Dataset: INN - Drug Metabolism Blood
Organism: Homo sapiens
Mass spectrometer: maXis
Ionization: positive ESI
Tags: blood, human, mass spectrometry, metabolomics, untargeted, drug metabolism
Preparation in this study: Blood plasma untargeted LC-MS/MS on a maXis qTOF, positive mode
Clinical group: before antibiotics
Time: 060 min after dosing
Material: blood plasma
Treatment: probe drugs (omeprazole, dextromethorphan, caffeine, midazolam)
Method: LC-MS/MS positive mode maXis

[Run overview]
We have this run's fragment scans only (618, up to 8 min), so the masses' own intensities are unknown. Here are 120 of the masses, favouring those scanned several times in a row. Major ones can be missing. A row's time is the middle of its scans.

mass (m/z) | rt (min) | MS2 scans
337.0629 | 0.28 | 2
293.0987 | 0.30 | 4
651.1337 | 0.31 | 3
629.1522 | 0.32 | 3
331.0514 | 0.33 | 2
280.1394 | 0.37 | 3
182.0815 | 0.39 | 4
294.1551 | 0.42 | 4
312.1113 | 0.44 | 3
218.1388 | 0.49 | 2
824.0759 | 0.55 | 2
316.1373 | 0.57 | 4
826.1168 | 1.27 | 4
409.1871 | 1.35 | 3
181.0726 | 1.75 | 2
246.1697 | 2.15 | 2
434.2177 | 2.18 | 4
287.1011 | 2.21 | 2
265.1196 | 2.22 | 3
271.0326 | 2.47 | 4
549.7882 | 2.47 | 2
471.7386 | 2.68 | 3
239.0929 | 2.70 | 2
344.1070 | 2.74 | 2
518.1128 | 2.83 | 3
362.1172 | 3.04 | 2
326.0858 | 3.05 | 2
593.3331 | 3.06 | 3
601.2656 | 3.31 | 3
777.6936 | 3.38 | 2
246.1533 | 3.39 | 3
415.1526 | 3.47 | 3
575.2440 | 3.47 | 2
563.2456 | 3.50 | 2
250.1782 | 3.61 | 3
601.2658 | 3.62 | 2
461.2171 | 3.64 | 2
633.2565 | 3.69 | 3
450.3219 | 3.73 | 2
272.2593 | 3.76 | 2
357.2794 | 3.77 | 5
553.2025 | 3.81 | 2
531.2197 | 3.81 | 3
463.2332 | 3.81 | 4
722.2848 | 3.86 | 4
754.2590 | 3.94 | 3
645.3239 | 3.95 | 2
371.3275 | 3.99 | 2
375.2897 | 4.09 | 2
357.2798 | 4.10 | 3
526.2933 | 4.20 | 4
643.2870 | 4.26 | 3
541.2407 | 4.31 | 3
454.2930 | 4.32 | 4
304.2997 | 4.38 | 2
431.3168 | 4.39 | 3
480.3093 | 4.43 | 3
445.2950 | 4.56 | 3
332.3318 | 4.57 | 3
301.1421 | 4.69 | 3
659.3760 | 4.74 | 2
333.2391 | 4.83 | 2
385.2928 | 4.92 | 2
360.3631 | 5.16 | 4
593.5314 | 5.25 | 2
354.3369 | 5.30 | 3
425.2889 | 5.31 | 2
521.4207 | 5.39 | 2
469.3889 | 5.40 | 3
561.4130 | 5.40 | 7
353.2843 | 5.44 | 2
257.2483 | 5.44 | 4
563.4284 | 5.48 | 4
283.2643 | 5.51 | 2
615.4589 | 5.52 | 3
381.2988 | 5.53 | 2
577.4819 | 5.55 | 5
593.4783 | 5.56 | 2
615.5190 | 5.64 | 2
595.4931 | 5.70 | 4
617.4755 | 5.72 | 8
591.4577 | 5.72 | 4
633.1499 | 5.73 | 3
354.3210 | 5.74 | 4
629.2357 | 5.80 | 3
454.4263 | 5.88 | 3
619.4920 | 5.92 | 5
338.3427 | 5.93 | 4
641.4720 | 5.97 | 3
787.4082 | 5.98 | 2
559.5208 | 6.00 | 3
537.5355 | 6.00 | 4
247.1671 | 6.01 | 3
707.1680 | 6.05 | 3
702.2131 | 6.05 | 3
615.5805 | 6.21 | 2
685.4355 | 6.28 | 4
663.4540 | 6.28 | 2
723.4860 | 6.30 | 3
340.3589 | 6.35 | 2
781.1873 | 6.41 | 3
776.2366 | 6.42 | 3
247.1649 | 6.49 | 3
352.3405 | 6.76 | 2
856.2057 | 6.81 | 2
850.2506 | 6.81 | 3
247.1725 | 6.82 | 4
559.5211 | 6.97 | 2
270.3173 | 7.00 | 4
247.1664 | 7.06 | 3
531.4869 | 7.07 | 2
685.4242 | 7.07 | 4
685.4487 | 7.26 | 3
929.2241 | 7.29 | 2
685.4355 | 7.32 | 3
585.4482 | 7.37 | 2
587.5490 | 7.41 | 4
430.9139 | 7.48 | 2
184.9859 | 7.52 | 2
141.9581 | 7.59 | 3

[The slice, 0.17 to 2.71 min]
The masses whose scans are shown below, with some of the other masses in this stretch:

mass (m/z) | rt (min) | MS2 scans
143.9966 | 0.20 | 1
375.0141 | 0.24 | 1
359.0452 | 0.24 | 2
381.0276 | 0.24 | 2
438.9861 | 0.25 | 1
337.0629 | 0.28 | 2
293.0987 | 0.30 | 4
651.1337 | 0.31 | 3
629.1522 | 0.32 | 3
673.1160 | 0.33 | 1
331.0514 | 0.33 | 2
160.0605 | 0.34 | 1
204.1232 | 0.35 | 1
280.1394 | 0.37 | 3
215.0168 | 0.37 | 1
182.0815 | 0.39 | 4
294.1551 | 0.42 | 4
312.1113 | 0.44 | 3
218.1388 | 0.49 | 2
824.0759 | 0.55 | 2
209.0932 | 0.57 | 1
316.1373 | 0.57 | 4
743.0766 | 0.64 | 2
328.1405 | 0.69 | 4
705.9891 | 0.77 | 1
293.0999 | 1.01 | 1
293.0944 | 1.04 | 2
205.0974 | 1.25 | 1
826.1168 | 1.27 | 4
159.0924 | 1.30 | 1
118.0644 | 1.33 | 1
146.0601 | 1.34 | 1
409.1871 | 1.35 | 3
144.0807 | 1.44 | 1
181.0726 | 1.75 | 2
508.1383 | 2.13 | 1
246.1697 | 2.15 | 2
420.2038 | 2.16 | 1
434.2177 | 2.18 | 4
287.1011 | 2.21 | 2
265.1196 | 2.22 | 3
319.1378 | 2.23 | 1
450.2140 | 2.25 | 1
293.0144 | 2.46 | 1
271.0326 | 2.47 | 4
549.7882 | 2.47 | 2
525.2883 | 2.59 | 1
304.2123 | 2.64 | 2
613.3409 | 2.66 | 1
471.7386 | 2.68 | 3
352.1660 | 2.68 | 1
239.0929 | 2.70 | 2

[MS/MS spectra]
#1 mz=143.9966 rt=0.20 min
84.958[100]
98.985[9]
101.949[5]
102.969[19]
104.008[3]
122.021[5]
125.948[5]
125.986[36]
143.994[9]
Reads as inorganic or metal-containing ion.

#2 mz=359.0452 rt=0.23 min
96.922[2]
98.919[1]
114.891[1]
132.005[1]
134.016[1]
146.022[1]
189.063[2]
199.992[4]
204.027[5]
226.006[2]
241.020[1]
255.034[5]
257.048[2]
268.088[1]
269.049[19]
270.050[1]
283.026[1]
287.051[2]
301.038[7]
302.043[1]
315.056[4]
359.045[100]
Neutral losses: CO2 to 315.056. Formula candidates: C15H11N4O5S+ 0.13. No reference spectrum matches.

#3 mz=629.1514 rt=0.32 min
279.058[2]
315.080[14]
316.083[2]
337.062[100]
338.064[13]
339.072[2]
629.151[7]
Formula candidates: C30H29O15+ 0.46. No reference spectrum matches.

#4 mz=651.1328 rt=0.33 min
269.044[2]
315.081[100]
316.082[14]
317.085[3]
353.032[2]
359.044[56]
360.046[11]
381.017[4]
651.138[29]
Formula candidates: C30H28NaO15+ 0.12. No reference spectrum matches.

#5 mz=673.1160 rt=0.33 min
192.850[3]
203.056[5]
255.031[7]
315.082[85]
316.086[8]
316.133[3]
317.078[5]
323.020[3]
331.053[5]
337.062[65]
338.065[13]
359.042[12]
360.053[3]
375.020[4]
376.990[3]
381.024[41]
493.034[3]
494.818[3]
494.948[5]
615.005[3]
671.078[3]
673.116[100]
The ion at 337.062 would be the monomer if this is a proton-bound dimer. Formula candidates: C34H25O15+ 0.20. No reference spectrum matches.

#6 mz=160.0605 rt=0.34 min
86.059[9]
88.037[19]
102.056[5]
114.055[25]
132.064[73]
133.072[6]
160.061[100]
Composition C6H10NO4+; not identified further. A better scan would help confirm this.
Peaks:
- 160.061 C6H10NO4+ (precursor)
- 132.064 C5H10NO3+ (CO lost)
- 114.055 C5H8NO2+ (CH2O2 lost)
- 102.056 C4H8NO2+ (C2H2O2 lost)
- 86.059 C4H8NO+ (C2H2O3 lost)
Ranked candidates:
- 2-(2-oxomorpholin-4-yl)acetic acid, O=C(O)CN1CCOC(=O)C1 as [M+H]+, p=9%
- N-(2-hydroxyethyl)iminodiacetic acid, O=C(O)CN(CCO)CC(=O)O as [M+H-H2O]+, p=6%
- none of these, p=85%

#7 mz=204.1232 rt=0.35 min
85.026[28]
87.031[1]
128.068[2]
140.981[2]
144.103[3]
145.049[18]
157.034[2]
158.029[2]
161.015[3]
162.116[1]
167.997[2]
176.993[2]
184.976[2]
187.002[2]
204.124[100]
Composition C9H18NO4+; not identified further.

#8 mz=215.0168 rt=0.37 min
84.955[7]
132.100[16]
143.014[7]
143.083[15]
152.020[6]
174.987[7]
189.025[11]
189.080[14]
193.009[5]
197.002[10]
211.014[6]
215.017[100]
Best ion formula, uncertain: C6H8NaO7+. A better scan would help confirm this.

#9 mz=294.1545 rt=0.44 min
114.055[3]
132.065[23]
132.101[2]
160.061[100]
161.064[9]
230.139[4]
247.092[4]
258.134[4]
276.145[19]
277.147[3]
Ion C12H24NO7+, likely [M+H]+ of C12H23NO7; structure open.
Peaks:
- 276.145 C12H22NO6+ (H2O lost)
- 258.134 C12H20NO5+ (2 H2O lost)
- 230.139 C11H20NO4+ (CH2O2 + H2O lost)
- 160.061 C6H10NO4+ (C6H14O3 lost)
- 132.065 C5H10NO3+ (C7H14O4 lost)

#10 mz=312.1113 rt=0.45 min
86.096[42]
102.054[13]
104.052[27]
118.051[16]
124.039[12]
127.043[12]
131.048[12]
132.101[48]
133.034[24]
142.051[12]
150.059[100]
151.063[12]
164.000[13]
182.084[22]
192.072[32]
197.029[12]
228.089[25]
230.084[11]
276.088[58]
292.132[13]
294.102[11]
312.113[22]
Best ion formula, uncertain: C11H22NO7S+.
Peaks:
- 312.113 C11H22NO7S+ (precursor)
- 294.102 C11H20NO6S+ (H2O lost)
- 276.088 C11H18NO5S+ (2 H2O lost)
- 230.084 C10H16NO3S+
- 197.029 C9H9O3S+
- 182.084 C6H16NO3S+ (C5H6O4 lost)
- 164.000 C4H6NO4S+ (C7H16O3 lost)
- 150.059 C5H12NO2S+ (C6H10O5 lost)
- 142.051 C6H8NO3+
- 132.101 C6H14NO2+ (C5H8O5S lost)
- 131.048 C9H7O+
- 124.039 C6H6NO2+
- 118.051 C4H8NO3+ (C7H14O4S lost)
- 104.052 C4H10NS+
- 102.054 C4H8NO2+
- 86.096 C5H12N+
Ranked candidates for C11H21NO7S [M+H]+:
- CSCCC(NC1(CO)OC(CO)C(O)C1O)C(=O)O, p=34%
- none of these, p=66%

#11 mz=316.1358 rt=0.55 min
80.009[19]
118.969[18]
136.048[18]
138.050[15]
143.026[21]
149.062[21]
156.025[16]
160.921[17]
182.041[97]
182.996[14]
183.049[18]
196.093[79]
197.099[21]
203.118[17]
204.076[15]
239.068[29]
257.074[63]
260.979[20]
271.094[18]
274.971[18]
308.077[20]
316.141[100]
Composition C12H23NNaO7+; not identified further. A better scan would help confirm this.

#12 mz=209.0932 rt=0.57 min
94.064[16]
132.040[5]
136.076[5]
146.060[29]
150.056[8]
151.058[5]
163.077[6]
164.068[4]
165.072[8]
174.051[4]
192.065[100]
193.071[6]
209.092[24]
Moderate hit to Kynurenine, Nc1ccccc1C(=O)CC(N)C(=O)O; C10H12N2O3 as [M+H]+. The formula is firmer than the structure.
Peaks:
- 209.092 C10H13N2O3+ (precursor)
- 192.065 C10H10NO3+ (NH3 lost)
- 150.056 C8H8NO2+ (C2H5NO lost)
- 146.060 C9H8NO+ (CH5NO2 lost)
- 136.076 C8H10NO+ (C2H3NO2 lost)
- 94.064 C6H8N+ (C4H5NO3 lost)

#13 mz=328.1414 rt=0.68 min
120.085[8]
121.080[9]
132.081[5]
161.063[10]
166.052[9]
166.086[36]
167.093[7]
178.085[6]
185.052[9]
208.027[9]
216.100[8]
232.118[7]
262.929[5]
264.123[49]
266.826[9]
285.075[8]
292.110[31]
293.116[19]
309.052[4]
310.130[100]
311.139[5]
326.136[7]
Ion C15H22NO7+, likely [M+H]+ of C15H21NO7; structure open. A better scan would help confirm this.
Peaks:
- 310.130 C15H20NO6+ (H2O lost)
- 264.123 C14H18NO4+ (CH2O2 + H2O lost)
- 232.118 C10H18NO5+ (C5H4O2 lost)
- 178.085 C10H12NO2+ (C5H10O5 lost)
- 166.086 C9H12NO2+ (C6H10O5 lost)
- 166.052 C8H8NO3+ (C7H14O4 lost)
- 132.081 C9H10N+ (C6H12O7 lost)

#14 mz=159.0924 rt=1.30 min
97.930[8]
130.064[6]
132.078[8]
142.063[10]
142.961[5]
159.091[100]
Best ion formula, uncertain: C10H11N2+.

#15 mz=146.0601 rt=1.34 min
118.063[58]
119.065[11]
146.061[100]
Best ion formula, uncertain: C9H8NO+. A better scan would help confirm this.

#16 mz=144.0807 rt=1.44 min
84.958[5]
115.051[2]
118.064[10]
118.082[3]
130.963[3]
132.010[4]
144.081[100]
Best ion formula, uncertain: C10H10N+. A better scan would help confirm this.

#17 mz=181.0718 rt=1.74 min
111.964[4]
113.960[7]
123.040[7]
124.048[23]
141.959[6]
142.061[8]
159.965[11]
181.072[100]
Composition C7H9N4O2+; not identified further.

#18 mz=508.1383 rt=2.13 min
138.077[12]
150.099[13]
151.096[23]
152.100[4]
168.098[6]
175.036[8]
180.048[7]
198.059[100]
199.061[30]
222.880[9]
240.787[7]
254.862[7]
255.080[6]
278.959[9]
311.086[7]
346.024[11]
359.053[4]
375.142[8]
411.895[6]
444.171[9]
Best ion formula, uncertain: C22H26N3O9S+.
Peaks:
- 444.171 C22H26N3O7+ (O2S lost)
- 346.024 C12H12NO9S+ (C10H14N2 lost)
- 180.048 C9H10NOS+
- 175.036 C5H7N2O5+
- 168.098 C4H14N3O4+
- 151.096 C6H15O4+
- 138.077 C4H12NO4+
Ranked candidates for C22H25N3O9S [M+H]+:
- COc1c(C)cnc(CS(=O)c2nc3ccc(OC4OC(C(=O)O)C(O)C(O)C4O)cc3[nH]2)c1C (in silico), p=14%
- none of these, p=86%

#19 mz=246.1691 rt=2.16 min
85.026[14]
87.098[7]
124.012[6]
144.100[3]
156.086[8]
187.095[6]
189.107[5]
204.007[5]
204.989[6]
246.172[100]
Best ion formula, uncertain: C12H24NO4+.

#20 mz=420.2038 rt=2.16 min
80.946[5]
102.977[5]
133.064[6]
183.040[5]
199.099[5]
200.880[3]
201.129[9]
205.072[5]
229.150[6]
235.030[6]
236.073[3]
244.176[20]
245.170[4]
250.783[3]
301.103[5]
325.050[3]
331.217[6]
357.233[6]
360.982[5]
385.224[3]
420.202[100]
Best ion formula, uncertain: C22H30NO7+. A better scan would help confirm this.

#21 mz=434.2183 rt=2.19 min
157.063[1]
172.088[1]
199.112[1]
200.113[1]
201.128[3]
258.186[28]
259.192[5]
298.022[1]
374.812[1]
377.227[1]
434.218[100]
Tentatively dextrorphan O-glucuronide, CN1CCC23CCCCC2C1Cc1ccc(OC2OC(C(=O)O)C(O)C(O)C2O)cc13 or a related isomer (C23H31NO7, [M+H]+).
Peaks:
- 434.218 C23H32NO7+ (precursor)
- 259.192 C14H27O4+ (C9H5NO3 lost)
- 258.186 C17H24NO+ (C6H8O6 lost)
- 201.128 C14H17O+
- 199.112 C14H15O+

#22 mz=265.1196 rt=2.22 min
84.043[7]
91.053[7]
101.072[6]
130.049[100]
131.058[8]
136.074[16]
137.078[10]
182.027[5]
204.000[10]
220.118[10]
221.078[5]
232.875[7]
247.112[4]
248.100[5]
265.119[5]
[M+H]+ of C13H16N2O4, probably Phenylacetylglutamine, NC(=O)CCC(NC(=O)Cc1ccccc1)C(=O)O.
Peaks:
- 265.119 C13H17N2O4+ (precursor)
- 136.074 C8H10NO+ (C5H7NO3 lost)
- 130.049 C5H8NO3+ (C8H9NO lost)
- 101.072 C4H9N2O+ (C9H8O3 lost)
- 91.053 C7H7+ benzyl/tropylium
- 84.043 C4H6NO+ (C9H11NO3 lost)
Ranked candidates for C13H16N2O4 [M+H]+:
- Phenylacetylglutamine, NC(=O)CCC(NC(=O)Cc1ccccc1)C(=O)O, p=88%
- none of these, p=12%

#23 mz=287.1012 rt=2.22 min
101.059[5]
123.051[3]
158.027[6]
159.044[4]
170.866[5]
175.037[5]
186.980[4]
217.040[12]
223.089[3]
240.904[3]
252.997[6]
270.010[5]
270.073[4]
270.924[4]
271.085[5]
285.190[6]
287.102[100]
Comes out with scan 22, and together they fit one molecule, C13H16N2O4, as [M+H]+ there and [M+Na]+ here. So this ion is probably C13H16N2NaO4+.

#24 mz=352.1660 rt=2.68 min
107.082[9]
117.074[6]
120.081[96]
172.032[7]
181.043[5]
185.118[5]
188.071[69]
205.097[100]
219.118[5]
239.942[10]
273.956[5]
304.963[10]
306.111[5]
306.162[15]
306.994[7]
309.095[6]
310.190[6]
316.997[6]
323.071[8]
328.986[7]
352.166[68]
Composition C20H22N3O3+; not identified further. Class: Carboxylic acids and derivatives.
Peaks:
- 352.166 C20H22N3O3+ (precursor)
- 306.162 C19H20N3O+ (CH2O2 lost)
- 306.111 C19H16NO3+ (CH6N2 lost)
- 219.118 C17H15+ (C3H7N3O3 lost)
- 205.097 C11H13N2O2+ (C9H9NO lost)
- 188.071 C11H10NO2+ (C9H12N2O lost)
- 185.118 C10H17O3+ (C10H5N3 lost)
- 120.081 C8H10N+
- 107.082 C3H11N2O2+
Ranked candidates for C20H21N3O3 [M+H]+:
- H-phe-trp-oh, NC(Cc1ccccc1)C(=O)NC(Cc1c[nH]c2ccccc12)C(=O)O, p=42%
- none of these, p=58%

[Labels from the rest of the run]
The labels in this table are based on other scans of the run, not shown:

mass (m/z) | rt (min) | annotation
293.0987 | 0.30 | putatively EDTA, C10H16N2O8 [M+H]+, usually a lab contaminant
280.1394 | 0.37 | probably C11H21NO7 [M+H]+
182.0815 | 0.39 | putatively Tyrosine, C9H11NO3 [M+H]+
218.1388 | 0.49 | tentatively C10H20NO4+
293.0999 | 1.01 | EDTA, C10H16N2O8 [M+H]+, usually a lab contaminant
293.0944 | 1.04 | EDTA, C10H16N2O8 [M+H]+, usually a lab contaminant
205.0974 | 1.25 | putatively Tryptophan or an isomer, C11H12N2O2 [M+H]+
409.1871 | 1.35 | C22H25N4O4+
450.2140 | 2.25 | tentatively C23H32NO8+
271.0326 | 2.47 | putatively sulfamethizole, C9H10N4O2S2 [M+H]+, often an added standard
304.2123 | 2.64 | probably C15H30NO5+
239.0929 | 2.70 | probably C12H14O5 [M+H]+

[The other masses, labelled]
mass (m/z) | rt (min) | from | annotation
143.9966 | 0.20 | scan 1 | probably an inorganic or metal-containing ion
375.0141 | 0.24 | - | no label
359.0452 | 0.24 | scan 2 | no label
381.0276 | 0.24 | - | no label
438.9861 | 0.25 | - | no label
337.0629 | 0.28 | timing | probably [M+2Na-H]+ of the molecule that gives 293.0987 (putatively EDTA), usually a lab contaminant
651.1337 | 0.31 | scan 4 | no label
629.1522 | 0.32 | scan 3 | no label
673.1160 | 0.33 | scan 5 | no label
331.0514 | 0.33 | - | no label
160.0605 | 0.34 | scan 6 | probably C6H10NO4+
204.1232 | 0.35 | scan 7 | probably C9H18NO4+
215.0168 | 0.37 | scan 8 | tentatively C6H8NaO7+
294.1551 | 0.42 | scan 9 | probably C12H23NO7 [M+H]+
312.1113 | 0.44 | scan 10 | tentatively C11H22NO7S+
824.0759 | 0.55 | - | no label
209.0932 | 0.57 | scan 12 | tentatively Kynurenine or an isomer, C10H12N2O3 [M+H]+
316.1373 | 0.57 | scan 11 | probably C12H23NNaO7+
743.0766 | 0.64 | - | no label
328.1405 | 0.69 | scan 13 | probably C15H21NO7 [M+H]+
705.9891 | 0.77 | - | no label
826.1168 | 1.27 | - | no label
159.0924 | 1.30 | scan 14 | tentatively C10H11N2+
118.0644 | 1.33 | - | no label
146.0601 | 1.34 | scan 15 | tentatively C9H8NO+
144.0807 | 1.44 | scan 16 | tentatively C10H10N+
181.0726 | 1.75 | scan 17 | probably C7H9N4O2+
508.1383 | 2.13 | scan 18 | tentatively C22H26N3O9S+
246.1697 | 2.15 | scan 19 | tentatively C12H24NO4+
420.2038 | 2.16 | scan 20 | tentatively C22H30NO7+
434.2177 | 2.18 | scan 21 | tentatively dextrorphan O-glucuronide or an isomer, C23H31NO7 [M+H]+
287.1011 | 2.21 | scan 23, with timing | probably [M+Na]+ of the molecule that gives 265.1196 (likely Phenylacetylglutamine)
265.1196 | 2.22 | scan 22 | likely Phenylacetylglutamine, C13H16N2O4 [M+H]+
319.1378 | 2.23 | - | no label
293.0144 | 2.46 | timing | probably [M+Na]+ of the molecule that gives 271.0326 (putatively sulfamethizole), often an added standard
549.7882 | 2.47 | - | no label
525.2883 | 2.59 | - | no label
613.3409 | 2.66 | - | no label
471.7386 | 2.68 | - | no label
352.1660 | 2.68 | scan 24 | C20H22N3O3+

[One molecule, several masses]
- At 0.30 min, 2 masses probably come from one molecule, putatively EDTA (C10H16N2O8), usually a lab contaminant: 293.0987 [M+H]+ and 337.0629 [M+2Na-H]+.
- At 2.22 min, 2 masses probably come from one molecule, likely Phenylacetylglutamine (C13H16N2O4): 265.1196 [M+H]+ and 287.1011 [M+Na]+.
- At 2.47 min, 2 masses probably come from one molecule, putatively sulfamethizole (C9H10N4O2S2), often an added standard: 271.0326 [M+H]+ and 293.0144 [M+Na]+.